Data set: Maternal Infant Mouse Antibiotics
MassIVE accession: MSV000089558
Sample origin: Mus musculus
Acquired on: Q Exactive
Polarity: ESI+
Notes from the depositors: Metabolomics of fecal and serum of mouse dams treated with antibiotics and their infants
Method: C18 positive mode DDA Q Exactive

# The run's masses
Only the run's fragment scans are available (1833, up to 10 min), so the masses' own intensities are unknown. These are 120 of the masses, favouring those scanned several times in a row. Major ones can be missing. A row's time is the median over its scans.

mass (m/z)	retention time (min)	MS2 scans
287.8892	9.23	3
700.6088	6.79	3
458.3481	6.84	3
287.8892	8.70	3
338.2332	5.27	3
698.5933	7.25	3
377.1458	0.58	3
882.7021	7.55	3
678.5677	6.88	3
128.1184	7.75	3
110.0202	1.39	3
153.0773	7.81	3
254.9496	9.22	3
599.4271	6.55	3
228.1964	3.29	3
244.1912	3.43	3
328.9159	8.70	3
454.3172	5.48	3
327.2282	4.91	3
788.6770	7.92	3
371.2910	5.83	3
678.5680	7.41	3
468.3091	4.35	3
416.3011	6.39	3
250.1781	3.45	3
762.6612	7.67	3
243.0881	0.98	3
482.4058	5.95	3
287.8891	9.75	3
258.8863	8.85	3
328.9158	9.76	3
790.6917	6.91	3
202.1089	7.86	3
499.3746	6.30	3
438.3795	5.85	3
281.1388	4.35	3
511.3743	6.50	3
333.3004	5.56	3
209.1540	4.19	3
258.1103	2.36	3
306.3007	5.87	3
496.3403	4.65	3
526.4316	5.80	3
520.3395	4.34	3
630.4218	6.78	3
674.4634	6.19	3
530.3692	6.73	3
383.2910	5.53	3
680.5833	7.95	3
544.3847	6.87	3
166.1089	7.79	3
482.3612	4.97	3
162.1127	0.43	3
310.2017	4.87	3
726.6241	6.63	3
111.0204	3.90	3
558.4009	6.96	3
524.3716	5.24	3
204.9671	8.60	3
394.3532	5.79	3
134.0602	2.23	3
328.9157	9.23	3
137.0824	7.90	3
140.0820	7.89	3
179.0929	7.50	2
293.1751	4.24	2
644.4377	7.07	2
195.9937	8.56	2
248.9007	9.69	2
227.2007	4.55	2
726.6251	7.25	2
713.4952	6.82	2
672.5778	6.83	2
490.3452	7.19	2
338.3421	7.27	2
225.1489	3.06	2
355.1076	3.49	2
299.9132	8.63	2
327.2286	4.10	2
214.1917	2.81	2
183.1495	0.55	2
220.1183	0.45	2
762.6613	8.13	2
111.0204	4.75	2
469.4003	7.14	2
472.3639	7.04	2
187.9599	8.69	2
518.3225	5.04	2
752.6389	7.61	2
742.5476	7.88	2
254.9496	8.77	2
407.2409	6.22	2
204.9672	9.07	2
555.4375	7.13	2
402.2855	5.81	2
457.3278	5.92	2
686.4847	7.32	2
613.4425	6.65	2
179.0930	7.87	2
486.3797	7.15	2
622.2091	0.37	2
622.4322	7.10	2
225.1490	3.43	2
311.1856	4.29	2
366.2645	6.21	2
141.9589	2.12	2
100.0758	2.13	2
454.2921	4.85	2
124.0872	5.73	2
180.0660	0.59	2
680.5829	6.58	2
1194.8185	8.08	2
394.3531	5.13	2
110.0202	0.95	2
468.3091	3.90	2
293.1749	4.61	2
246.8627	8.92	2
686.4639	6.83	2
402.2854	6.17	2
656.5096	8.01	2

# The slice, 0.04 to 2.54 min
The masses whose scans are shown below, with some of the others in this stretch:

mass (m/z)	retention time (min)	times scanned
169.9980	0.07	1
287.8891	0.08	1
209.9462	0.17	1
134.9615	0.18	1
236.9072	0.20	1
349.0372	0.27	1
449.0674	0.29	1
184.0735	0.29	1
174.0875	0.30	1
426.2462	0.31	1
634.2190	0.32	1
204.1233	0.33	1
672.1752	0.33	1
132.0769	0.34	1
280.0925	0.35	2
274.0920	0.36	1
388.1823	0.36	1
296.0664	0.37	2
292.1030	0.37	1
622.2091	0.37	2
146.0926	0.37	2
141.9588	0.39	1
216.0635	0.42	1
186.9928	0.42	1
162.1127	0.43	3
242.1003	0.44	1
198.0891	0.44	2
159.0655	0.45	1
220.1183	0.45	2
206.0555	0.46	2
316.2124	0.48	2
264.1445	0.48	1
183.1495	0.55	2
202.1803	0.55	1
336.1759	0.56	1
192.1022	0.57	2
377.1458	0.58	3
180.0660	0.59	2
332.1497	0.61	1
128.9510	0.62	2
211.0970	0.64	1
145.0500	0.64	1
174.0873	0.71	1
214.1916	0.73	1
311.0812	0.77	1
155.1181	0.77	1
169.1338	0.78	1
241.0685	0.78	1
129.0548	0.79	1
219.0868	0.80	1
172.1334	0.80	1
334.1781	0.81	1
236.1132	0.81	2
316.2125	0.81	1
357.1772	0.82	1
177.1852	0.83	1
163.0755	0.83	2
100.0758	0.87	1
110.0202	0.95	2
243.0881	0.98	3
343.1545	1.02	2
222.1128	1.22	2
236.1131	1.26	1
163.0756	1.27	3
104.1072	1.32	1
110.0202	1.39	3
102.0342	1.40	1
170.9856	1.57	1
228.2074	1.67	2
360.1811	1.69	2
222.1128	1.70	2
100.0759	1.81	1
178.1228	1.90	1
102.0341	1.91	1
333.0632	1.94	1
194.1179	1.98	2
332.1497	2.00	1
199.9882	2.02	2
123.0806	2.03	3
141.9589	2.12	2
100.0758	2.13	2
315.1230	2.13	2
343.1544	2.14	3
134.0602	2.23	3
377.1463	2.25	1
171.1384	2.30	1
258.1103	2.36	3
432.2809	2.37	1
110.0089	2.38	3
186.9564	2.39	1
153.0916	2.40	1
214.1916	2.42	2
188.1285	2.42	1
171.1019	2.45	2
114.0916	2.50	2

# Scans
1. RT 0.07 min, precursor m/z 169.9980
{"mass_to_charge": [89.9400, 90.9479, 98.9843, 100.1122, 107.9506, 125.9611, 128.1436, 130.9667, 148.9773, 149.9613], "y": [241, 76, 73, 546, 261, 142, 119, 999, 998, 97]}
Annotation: Unassigned.

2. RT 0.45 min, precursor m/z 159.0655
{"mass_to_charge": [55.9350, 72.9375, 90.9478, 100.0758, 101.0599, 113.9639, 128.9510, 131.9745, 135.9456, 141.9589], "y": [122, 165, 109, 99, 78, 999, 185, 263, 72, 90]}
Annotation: Ion formula probably C7H11O4+. This ion alone may not settle the call. Much of the strong signal is not assigned to this ion.

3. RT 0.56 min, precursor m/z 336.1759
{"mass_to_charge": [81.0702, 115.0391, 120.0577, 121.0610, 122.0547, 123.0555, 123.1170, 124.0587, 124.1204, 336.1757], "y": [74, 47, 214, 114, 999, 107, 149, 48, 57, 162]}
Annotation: Fragments with one fitting formula: 123.1170 C9H15+, 81.0702 C6H9+.

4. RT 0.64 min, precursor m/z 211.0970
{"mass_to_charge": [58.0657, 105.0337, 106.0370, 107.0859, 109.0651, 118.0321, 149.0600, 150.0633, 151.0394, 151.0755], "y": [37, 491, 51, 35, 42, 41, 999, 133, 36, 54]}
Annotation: C11H15O4+; most likely C11H14O4 as [M+H]+. No structure assigned. Confidence 0.97. Likely class: Benzene and substituted derivatives.
Peaks: 105.0337 C7H5O+; 109.0651 C7H9O+; 149.0600 C9H9O2+ loss of C2H6O2; 151.0755 C9H11O2+ loss of C2H4O2
Structure candidates for C11H14O4 [M+H]+, most likely first: 2-(2-Hydroxyethoxy)ethyl benzoate, O=C(OCCOCCO)c1ccccc1, p=0.55; none of these, p=0.45

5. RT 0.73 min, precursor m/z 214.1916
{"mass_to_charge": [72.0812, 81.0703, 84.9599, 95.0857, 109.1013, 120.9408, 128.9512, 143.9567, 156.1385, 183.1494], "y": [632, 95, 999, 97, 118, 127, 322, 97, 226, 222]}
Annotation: Ion formula probably C11H24N3O+. This ion alone may not settle the call. Much of the strong signal is not assigned to this ion.

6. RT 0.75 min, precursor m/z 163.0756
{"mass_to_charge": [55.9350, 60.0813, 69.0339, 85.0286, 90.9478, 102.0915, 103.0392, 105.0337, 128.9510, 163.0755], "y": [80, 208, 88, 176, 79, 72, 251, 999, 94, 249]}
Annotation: The ion is C10H11O2+. May be an in-source fragment. Confidence 0.98.
Peaks: 69.0339 C4H5O+ loss of C6H6O; 85.0286 C4H5O2+ loss of C6H6; 105.0337 C7H5O+ loss of C3H6O; 163.0755 C10H11O2+ (precursor)

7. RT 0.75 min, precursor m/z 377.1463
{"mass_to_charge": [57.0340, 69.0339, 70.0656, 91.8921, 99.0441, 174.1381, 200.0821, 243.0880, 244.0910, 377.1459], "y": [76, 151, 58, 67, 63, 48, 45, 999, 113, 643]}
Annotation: Formula C17H20N4O6, ion [M+H]+. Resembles Riboflavin (Cc1cc2nc3c(O)nc(=O)nc-3n(CC(O)C(O)C(O)CO)c2cc1C) but not peak for peak; possibly an isomer. Compound class: Organoheterocyclic compounds > Pteridines and derivatives.
Peaks: 57.0340 C3H5O+; 69.0339 C4H5O+; 99.0441 C5H7O2+; 200.0821 C11H10N3O+; 243.0880 C12H11N4O2+; 377.1459 C17H21N4O6+ (precursor)

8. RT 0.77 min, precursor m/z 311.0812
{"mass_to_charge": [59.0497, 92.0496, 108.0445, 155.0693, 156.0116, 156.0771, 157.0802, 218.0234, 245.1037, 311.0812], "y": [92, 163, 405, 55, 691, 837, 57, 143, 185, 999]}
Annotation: Level 2: Sulfadimethoxine | C12H14N4O4S | [M+H]+ | COc1cc(NS(=O)(=O)c2ccc(N)cc2)nc(OC)n1 Ambiguous: Sulfadoxine (COc1ncnc(NS(=O)(=O)c2ccc(N)cc2)c1OC) fits too. Belongs to Benzenoids > Benzene and substituted derivatives.
Peaks: 92.0496 C6H6N+; 108.0445 C6H6NO+; 156.0116 C6H6NO2S+; 156.0771 C6H10N3O2+; 218.0234 C6H8N3O4S+ loss of C6H7N; 245.1037 C12H13N4O2+ loss of H2O2S; 311.0812 C12H15N4O4S+ (precursor)

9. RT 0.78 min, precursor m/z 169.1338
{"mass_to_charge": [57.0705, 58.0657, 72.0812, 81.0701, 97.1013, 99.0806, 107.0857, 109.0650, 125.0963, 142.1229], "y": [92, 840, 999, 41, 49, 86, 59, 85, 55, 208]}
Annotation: C9H17N2O+; most likely C9H16N2O as [M+H]+. No structure assigned. Confidence 0.95.
Peaks: 57.0705 C4H9+; 58.0657 C3H8N+; 72.0812 C4H10N+ loss of C5H7NO; 81.0701 C6H9+ loss of C3H8N2O; 97.1013 C7H13+ loss of C2H4N2O; 99.0806 C6H11O+ loss of C3H6N2; 107.0857 C8H11+ loss of CH6N2O; 109.0650 C7H9O+ loss of C2H8N2; 125.0963 C8H13O+ loss of CH4N2; 142.1229 C8H16NO+ loss of HCN

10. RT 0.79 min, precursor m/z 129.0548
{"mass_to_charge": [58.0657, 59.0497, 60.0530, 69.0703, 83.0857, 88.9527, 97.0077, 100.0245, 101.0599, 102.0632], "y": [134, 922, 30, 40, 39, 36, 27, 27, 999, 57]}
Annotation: The ion is C6H9O3+. Confidence 1.00.
Peaks: 59.0497 C3H7O+ loss of C3H2O2; 101.0599 C5H9O2+ loss of CO

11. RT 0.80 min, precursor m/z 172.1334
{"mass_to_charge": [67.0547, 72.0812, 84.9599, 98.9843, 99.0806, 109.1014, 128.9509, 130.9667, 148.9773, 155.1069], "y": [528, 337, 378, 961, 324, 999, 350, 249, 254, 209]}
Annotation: The ion is C9H18NO2+. Confidence 1.00.
Peaks: 67.0547 C5H7+; 72.0812 C4H10N+; 99.0806 C6H11O+ loss of C3H7NO; 109.1014 C8H13+ loss of CH5NO2; 155.1069 C9H15O2+ loss of NH3
Structure candidates for C9H17NO2 [M+H]+, most likely first: gabapentin, NCC1(CC(=O)O)CCCCC1, p=0.22; none of these, p=0.78

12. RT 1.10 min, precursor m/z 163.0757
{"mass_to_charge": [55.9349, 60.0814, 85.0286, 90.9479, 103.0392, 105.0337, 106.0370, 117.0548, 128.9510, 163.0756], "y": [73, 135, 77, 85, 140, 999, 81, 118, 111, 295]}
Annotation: The ion is C10H11O2+. May be an in-source fragment. Confidence 0.98.
Peaks: 85.0286 C4H5O2+ loss of C6H6; 105.0337 C7H5O+ loss of C3H6O; 163.0756 C10H11O2+ (precursor)

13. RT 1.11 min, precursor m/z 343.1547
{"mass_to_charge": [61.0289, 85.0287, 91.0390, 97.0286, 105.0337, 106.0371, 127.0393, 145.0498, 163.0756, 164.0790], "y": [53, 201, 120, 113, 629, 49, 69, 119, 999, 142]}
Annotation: The ion is C20H23O5+. Confidence 1.00. Likely class: Benzene and substituted derivatives.
Peaks: 61.0289 C2H5O2+; 85.0287 C4H5O2+; 91.0390 C3H7O3+; 97.0286 C5H5O2+; 105.0337 C7H5O+; 127.0393 C6H7O3+; 145.0498 C6H9O4+; 163.0756 C10H11O2+

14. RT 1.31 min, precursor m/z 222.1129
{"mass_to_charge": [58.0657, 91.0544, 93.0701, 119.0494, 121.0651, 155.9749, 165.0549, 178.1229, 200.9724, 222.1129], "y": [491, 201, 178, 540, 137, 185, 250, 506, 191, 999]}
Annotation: The ion is C12H16NO3+. Confidence 1.00.
Peaks: 58.0657 C3H8N+; 91.0544 C7H7+; 93.0701 C7H9+; 119.0494 C8H7O+; 121.0651 C8H9O+; 165.0549 C9H9O3+ loss of C3H7N; 178.1229 C11H16NO+ loss of CO2; 222.1129 C12H16NO3+ (precursor)

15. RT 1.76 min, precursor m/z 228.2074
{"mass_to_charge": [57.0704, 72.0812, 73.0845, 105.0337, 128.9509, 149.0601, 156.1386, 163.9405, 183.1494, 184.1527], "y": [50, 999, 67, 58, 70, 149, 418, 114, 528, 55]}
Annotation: The ion is C12H26N3O+. Confidence 0.92.
Peaks: 57.0704 C4H9+; 72.0812 C4H10N+; 105.0337 C7H5O+; 156.1386 C9H18NO+ loss of C3H8N2; 183.1494 C10H19N2O+ loss of C2H7N

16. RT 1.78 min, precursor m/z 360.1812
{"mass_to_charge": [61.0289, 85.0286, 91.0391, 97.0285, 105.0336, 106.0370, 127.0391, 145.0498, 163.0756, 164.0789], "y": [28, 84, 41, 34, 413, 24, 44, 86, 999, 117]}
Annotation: The ion is C20H26NO5+. Confidence 0.92. Likely class: Benzene and substituted derivatives.
Peaks: 85.0286 C4H5O2+; 91.0391 C3H7O3+; 105.0336 C7H5O+; 127.0391 C6H7O3+; 145.0498 C6H9O4+; 163.0756 C10H11O2+

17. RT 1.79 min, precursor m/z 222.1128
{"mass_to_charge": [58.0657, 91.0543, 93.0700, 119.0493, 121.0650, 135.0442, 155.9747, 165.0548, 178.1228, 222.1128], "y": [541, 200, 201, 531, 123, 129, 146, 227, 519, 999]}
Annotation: The ion is C12H16NO3+. Confidence 1.00.
Peaks: 58.0657 C3H8N+; 91.0543 C7H7+; 93.0700 C7H9+; 119.0493 C8H7O+; 121.0650 C8H9O+; 135.0442 C8H7O2+ loss of C4H9NO; 165.0548 C9H9O3+ loss of C3H7N; 178.1228 C11H16NO+ loss of CO2; 222.1128 C12H16NO3+ (precursor)

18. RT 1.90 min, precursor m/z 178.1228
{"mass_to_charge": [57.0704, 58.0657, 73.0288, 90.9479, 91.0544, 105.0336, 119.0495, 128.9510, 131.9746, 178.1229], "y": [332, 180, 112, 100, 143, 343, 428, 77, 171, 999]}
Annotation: The ion is C11H16NO+. Confidence 0.98.
Peaks: 57.0704 C4H9+; 58.0657 C3H8N+; 91.0544 C7H7+ loss of C4H9NO; 105.0336 C7H5O+ loss of C4H11N; 119.0495 C8H7O+ loss of C3H9N; 178.1229 C11H16NO+ (precursor)

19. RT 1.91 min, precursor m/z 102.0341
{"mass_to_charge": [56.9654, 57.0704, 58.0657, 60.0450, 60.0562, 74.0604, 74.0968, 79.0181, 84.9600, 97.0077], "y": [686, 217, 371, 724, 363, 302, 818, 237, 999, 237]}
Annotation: No confident match or formula.

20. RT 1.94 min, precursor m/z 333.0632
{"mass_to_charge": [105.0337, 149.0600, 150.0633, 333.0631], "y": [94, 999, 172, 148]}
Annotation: Likely Sulfadimethoxine, COc1cc(NS(=O)(=O)c2ccc(N)cc2)nc(OC)n1 (C12H14N4O4S, [M+Na]+). Confidence 0.74. Likely class: Benzene and substituted derivatives. This ion alone may not settle the call.
Peaks: 105.0337 C7H5O+; 149.0600 C9H9O2+; 333.0631 C12H14N4NaO4S+ (precursor)

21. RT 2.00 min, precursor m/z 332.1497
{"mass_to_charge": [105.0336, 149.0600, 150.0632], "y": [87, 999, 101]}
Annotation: [M+NH4]+ of C18H18O5; probably Diethylene glycol dibenzoate, O=C(OCCOCCOC(=O)c1ccccc1)c1ccccc1 or a near isomer. Confidence 0.89. Likely class: Benzene and substituted derivatives.
Peaks: 105.0336 C7H5O+; 149.0600 C9H9O2+
Structure candidates for C18H18O5 [M+NH4]+, most likely first: Diethylene glycol dibenzoate, O=C(OCCOCCOC(=O)c1ccccc1)c1ccccc1, p=0.49; none of these, p=0.51

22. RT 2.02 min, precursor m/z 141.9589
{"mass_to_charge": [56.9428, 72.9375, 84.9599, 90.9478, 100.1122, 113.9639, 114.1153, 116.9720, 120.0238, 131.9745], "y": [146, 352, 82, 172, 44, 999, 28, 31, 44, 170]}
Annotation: Likely inorganic or metal-containing ion. Confidence 0.80.

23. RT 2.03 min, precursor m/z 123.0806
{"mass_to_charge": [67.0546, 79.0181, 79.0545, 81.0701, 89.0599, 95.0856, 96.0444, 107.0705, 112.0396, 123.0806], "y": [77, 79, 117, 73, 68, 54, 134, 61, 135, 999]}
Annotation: The ion is C8H11O+. May be an in-source fragment.

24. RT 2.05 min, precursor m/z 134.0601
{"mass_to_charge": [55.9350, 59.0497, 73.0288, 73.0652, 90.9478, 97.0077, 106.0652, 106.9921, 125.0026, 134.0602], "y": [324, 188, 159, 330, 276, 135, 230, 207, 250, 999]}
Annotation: Ion formula probably C8H8NO+. Much of the strong signal is not assigned to this ion.

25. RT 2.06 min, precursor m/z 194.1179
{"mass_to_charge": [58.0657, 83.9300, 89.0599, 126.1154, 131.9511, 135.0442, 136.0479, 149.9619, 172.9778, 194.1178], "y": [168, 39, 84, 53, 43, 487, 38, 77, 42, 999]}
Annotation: Ion formula probably C11H16NO2+. Confidence 0.66.
Peaks: 58.0657 C3H8N+; 135.0442 C8H7O2+ loss of C3H9N; 194.1178 C11H16NO2+ (precursor)
Structure candidates for C11H16NO2 [M]+, most likely first: (3-carboxyphenyl)methyl-trimethylazanium, C[N+](C)(C)Cc1cccc(C(=O)O)c1, p=0.37; (4-carboxyphenyl)methyl-trimethylazanium, C[N+](C)(C)Cc1ccc(C(=O)O)cc1, p=0.05; none of these, p=0.58

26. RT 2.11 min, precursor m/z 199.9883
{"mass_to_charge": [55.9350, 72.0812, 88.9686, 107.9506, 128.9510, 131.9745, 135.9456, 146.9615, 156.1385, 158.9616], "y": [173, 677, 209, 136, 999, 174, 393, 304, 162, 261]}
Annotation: Likely inorganic or metal-containing ion. Confidence 0.80.

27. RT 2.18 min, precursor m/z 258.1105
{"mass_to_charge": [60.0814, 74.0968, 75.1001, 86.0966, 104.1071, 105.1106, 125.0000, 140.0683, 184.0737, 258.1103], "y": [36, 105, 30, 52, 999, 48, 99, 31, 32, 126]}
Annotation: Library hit: Glycero-3-phosphocholine; C8H20NO6P; [M+H]+; C[N+](C)(C)CCOP(=O)([O-])OCC(O)CO. (Lipids and lipid-like molecules > Glycerophospholipids).
Peaks: 60.0814 C3H10N+; 86.0966 C5H12N+; 104.1071 C5H14NO+; 125.0000 C2H6O4P+; 184.0737 C5H15NO4P+ loss of C3H6O2; 258.1103 C8H21NO6P+ (precursor)

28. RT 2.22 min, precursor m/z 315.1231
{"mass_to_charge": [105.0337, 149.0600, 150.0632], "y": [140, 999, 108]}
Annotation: Likely Diethylene glycol dibenzoate, O=C(OCCOCCOC(=O)c1ccccc1)c1ccccc1 (C18H18O5, [M+H]+). Confidence 0.84.
Peaks: 105.0337 C7H5O+ benzoyl; 149.0600 C9H9O2+ (*CCOC(=O)c1ccccc1)
Structure candidates for C18H18O5 [M+H]+, most likely first: Diethylene glycol dibenzoate, O=C(OCCOCCOC(=O)c1ccccc1)c1ccccc1, p=0.84; none of these, p=0.16

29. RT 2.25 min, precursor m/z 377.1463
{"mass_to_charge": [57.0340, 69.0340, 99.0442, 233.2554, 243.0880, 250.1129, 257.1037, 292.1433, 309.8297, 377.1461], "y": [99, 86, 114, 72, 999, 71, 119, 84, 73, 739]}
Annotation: [M+H]+ of C17H20N4O6; probably Riboflavin, Cc1cc2nc3c(=O)[nH]c(=O)nc-3n(CC(O)C(O)C(O)CO)c2cc1C or a near isomer. Confidence 0.83. Likely class: Pteridines and derivatives.
Peaks: 57.0340 C3H5O+; 69.0340 C4H5O+; 99.0442 C5H7O2+; 243.0880 C12H11N4O2+; 257.1037 C13H13N4O2+; 377.1461 C17H21N4O6+ (precursor)
Structure candidates for C17H20N4O6 [M+H]+, most likely first: Riboflavin, Cc1cc2nc3c(=O)[nH]c(=O)nc-3n(CC(O)C(O)C(O)CO)c2cc1C, p=0.42; Cc1ccc2c(nc3c(=O)[nH]c(=O)nc-3n2CC(O)C(O)C(O)CO)c1C, p=0.04; none of these, p=0.54

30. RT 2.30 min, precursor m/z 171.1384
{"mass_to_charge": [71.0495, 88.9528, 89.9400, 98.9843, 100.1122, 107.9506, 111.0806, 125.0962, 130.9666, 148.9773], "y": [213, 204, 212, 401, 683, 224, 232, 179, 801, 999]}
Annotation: C10H19O2+; most likely C10H18O2 as [M+H]+. No structure assigned. Much of the strong signal is not assigned to this ion.

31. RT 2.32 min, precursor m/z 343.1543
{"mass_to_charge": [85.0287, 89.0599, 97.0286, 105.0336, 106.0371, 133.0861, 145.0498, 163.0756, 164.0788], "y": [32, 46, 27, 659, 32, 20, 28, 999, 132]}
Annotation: Tentatively Di(propylene glycol) dibenzoate, CC(COCC(C)OC(=O)c1ccccc1)OC(=O)c1ccccc1 (C20H22O5, [M+H]+). Confidence 0.60. Likely class: Benzene and substituted derivatives.
Peaks: 105.0336 C7H5O+; 163.0756 C10H11O2+
Structure candidates for C20H22O5 [M+H]+, most likely first: Di(propylene glycol) dibenzoate, CC(COCC(C)OC(=O)c1ccccc1)OC(=O)c1ccccc1, p=0.60; 2-(2-benzoyloxypropoxy)propyl benzoate, CC(COC(=O)c1ccccc1)OCC(C)OC(=O)c1ccccc1, p=0.11; 3-(3-benzoyloxypropoxy)propyl benzoate, O=C(OCCCOCCCOC(=O)c1ccccc1)c1ccccc1, p=0.10; 2-(1-benzoyloxypropan-2-yloxy)propyl benzoate, CC(COC(=O)c1ccccc1)OC(C)COC(=O)c1ccccc1, p=0.09; none of these, p=0.10

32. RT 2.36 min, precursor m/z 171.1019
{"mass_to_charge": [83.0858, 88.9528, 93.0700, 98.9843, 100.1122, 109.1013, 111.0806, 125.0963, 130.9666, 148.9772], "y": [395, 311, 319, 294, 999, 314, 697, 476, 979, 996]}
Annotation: C9H15O3+; most likely C9H14O3 as [M+H]+. No structure assigned. Much of the strong signal is not assigned to this ion.

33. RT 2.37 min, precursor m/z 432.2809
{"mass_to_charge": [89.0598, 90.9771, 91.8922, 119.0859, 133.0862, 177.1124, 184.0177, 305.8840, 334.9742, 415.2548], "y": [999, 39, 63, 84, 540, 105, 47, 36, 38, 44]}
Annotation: Likely Nonaethylene glycol, OCCOCCOCCOCCOCCOCCOCCOCCOCCO (C18H38O10, [M+NH4]+). Confidence 0.85. Likely class: Organooxygen compounds.
Peaks: 89.0598 C4H9O2+ (*CCOCCO); 119.0859 C9H11+; 133.0862 C6H13O3+ (*CCOCCOCCO); 177.1124 C8H17O4+ (*CCOCCOCCOCCO); 415.2548 C18H39O10+ loss of NH3
Structure candidates for C18H38O10 [M+NH4]+, most likely first: Nonaethylene glycol, OCCOCCOCCOCCOCCOCCOCCOCCOCCO, p=0.85; none of these, p=0.15

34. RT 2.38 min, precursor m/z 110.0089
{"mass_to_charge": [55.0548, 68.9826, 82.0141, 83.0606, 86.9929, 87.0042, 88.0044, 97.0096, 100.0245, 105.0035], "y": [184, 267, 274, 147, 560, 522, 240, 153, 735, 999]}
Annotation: Likely magnesium adduct ion: MgC3H4NO2+. Confidence 0.96.

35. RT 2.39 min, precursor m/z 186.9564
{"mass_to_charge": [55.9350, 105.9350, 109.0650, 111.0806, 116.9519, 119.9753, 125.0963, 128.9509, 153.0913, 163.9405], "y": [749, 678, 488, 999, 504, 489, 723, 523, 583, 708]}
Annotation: Likely iron adduct ion: FeC4H5NO4+. A better scan would help confirm this. Confidence 0.85.

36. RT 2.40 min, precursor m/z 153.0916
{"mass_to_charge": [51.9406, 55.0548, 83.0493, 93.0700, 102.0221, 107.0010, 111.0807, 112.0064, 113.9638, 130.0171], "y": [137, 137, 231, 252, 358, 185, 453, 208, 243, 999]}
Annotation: C9H13O2+; most likely C9H12O2 as [M+H]+. No structure assigned. Much of the strong signal is not assigned to this ion.

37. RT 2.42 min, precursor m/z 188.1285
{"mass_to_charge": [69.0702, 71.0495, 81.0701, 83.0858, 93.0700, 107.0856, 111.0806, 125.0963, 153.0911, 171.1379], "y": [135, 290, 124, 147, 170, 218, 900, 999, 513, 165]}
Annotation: Comes out with scan 32, and the two masses fit one molecule, C9H14O3, as [M+H]+ there and [M+NH4]+ here. The ion is then C9H18NO3+.
Peaks: 69.0702 C5H9+; 71.0495 C4H7O+; 81.0701 C6H9+; 83.0858 C6H11+; 93.0700 C7H9+; 107.0856 C8H11+; 111.0806 C7H11O+ loss of C2H7NO2; 125.0963 C8H13O+ loss of CH5NO2; 153.0911 C9H13O2+ loss of H2O + NH3

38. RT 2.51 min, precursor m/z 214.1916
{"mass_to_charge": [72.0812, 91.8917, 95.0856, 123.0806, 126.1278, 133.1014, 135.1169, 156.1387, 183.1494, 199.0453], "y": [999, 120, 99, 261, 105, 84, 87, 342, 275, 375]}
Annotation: Neutral losses: CH5N to 183.1494. Fragments with one fitting formula: 156.1387 C9H18NO+, 126.1278 C8H16N+, 95.0856 C7H11+, 72.0812 C4H10N+.

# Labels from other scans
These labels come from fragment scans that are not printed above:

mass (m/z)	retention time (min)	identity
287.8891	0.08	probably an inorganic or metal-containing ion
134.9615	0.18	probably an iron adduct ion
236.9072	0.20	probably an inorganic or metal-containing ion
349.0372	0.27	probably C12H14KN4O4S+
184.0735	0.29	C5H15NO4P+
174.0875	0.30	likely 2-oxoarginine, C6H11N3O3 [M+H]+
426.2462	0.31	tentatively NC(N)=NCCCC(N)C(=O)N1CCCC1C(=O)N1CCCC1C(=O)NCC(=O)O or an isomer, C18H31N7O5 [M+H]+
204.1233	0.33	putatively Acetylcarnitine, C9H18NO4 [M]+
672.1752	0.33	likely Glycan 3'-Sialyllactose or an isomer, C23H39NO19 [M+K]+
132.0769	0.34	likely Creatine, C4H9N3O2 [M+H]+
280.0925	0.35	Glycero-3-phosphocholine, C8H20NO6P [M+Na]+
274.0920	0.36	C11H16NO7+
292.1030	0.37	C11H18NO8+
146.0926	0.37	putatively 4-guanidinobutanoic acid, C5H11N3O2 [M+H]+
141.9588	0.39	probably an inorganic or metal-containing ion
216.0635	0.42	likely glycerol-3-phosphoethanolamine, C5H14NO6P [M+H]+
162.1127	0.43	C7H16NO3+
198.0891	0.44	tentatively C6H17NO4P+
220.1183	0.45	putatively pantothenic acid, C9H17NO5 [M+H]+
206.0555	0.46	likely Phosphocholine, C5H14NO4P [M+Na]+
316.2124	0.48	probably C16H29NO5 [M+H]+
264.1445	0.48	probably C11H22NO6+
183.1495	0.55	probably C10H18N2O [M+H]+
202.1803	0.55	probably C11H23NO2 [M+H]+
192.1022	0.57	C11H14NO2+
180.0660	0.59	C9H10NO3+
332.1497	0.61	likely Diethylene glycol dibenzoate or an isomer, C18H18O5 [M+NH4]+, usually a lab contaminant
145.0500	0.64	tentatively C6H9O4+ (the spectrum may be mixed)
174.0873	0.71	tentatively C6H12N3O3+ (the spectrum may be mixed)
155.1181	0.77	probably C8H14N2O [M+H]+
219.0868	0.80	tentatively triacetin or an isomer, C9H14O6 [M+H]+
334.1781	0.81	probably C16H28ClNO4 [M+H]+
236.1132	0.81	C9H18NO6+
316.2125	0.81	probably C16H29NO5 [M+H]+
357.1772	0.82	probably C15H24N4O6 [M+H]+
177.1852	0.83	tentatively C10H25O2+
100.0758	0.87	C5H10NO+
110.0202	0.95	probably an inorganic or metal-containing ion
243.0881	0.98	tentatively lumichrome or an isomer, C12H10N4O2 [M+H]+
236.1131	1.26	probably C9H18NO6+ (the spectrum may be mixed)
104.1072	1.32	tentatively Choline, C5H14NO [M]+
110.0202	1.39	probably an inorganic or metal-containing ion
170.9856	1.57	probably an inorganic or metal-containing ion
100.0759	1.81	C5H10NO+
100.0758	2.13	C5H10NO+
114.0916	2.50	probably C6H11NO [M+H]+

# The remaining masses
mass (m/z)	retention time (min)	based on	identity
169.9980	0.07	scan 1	unknown
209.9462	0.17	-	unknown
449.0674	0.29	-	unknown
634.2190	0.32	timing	probably [M+H]+ of the molecule that gives 672.1752 (likely Glycan 3'-Sialyllactose or an isomer)
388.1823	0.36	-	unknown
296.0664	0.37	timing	probably [M+K]+ of the molecule that gives 280.0925 (Glycero-3-phosphocholine)
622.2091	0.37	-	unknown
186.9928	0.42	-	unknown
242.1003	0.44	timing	probably [M+Na]+ of the molecule that gives 220.1183 (putatively pantothenic acid)
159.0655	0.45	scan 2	tentatively C7H11O4+ (the spectrum may be mixed)
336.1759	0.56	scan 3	unknown
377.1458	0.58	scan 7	tentatively Riboflavin or an isomer, C17H20N4O6 [M+H]+
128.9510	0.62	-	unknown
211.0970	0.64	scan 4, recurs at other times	probably C11H14O4 [M+H]+ (perhaps background, or a peak's tail)
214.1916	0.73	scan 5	tentatively C11H24N3O+ (the spectrum may be mixed)
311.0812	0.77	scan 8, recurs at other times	putatively Sulfadimethoxine or an isomer, C12H14N4O4S [M+H]+, often an added standard (perhaps background, or a peak's tail)
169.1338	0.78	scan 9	probably C9H16N2O [M+H]+
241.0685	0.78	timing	probably [M+Na]+ of the molecule that gives 219.0868 (tentatively triacetin or an isomer)
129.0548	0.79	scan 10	C6H9O3+
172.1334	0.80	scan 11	C9H18NO2+
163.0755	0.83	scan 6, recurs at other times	C10H11O2+ (perhaps background, or a peak's tail)
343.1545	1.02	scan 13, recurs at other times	C20H23O5+ (perhaps background, or a peak's tail)
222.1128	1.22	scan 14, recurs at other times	C12H16NO3+ (perhaps background, or a peak's tail)
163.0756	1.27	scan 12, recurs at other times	C10H11O2+ (perhaps background, or a peak's tail)
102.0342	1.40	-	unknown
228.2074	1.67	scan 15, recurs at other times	C12H26N3O+ (perhaps background, or a peak's tail)
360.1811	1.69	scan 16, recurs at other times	C20H26NO5+ (perhaps background, or a peak's tail)
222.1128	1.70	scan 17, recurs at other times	C12H16NO3+ (perhaps background, or a peak's tail)
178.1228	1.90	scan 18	C11H16NO+
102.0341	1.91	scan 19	unknown
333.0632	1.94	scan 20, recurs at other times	likely Sulfadimethoxine, C12H14N4O4S [M+Na]+, often an added standard (perhaps background, or a peak's tail)
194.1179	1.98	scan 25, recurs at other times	tentatively C11H16NO2+ (perhaps background, or a peak's tail)
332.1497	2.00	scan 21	likely Diethylene glycol dibenzoate or an isomer, C18H18O5 [M+NH4]+, usually a lab contaminant
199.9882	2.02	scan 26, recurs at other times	probably an inorganic or metal-containing ion (perhaps background, or a peak's tail)
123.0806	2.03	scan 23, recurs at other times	probably C8H11O+ (perhaps background, or a peak's tail)
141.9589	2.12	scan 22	probably an inorganic or metal-containing ion
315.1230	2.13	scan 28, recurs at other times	likely Diethylene glycol dibenzoate, C18H18O5 [M+H]+, usually a lab contaminant (perhaps background, or a peak's tail)
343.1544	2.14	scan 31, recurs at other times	tentatively Di(propylene glycol) dibenzoate, C20H22O5 [M+H]+, usually a lab contaminant (perhaps background, or a peak's tail)
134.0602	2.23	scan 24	tentatively C8H8NO+ (the spectrum may be mixed)
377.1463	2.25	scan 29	likely Riboflavin or an isomer, C17H20N4O6 [M+H]+
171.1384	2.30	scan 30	probably C10H18O2 [M+H]+ (the spectrum may be mixed)
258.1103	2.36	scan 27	putatively Glycero-3-phosphocholine, C8H20NO6P [M+H]+
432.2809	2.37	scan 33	likely Nonaethylene glycol, C18H38O10 [M+NH4]+, usually a lab contaminant
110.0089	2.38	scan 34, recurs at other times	probably a magnesium adduct ion (perhaps background, or a peak's tail)
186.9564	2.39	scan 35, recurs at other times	probably an iron adduct ion (perhaps background, or a peak's tail)
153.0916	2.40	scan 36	probably C9H12O2 [M+H]+ (the spectrum may be mixed)
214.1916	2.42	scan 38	unknown
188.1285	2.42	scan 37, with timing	probably [M+NH4]+ of the molecule that gives 171.1019 (C9H14O3)
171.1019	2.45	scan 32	probably C9H14O3 [M+H]+ (the spectrum may be mixed)

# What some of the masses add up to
- At 0.33 min, 2 masses probably come from one molecule, likely Glycan 3'-Sialyllactose or an isomer (C23H39NO19): 672.1752 [M+K]+ and 634.2190 [M+H]+.
- At 0.35 min, 2 masses probably come from one molecule, Glycero-3-phosphocholine (C8H20NO6P): 280.0925 [M+Na]+ and 296.0664 [M+K]+.
- At 0.45 min, 2 masses probably come from one molecule, putatively pantothenic acid (C9H17NO5): 220.1183 [M+H]+ and 242.1003 [M+Na]+.
- At 0.80 min, 2 masses probably come from one molecule, tentatively triacetin or an isomer (C9H14O6): 219.0868 [M+H]+ and 241.0685 [M+Na]+.
- At 2.45 min, 2 masses probably come from one molecule, C9H14O3: 171.1019 [M+H]+ and 188.1285 [M+NH4]+.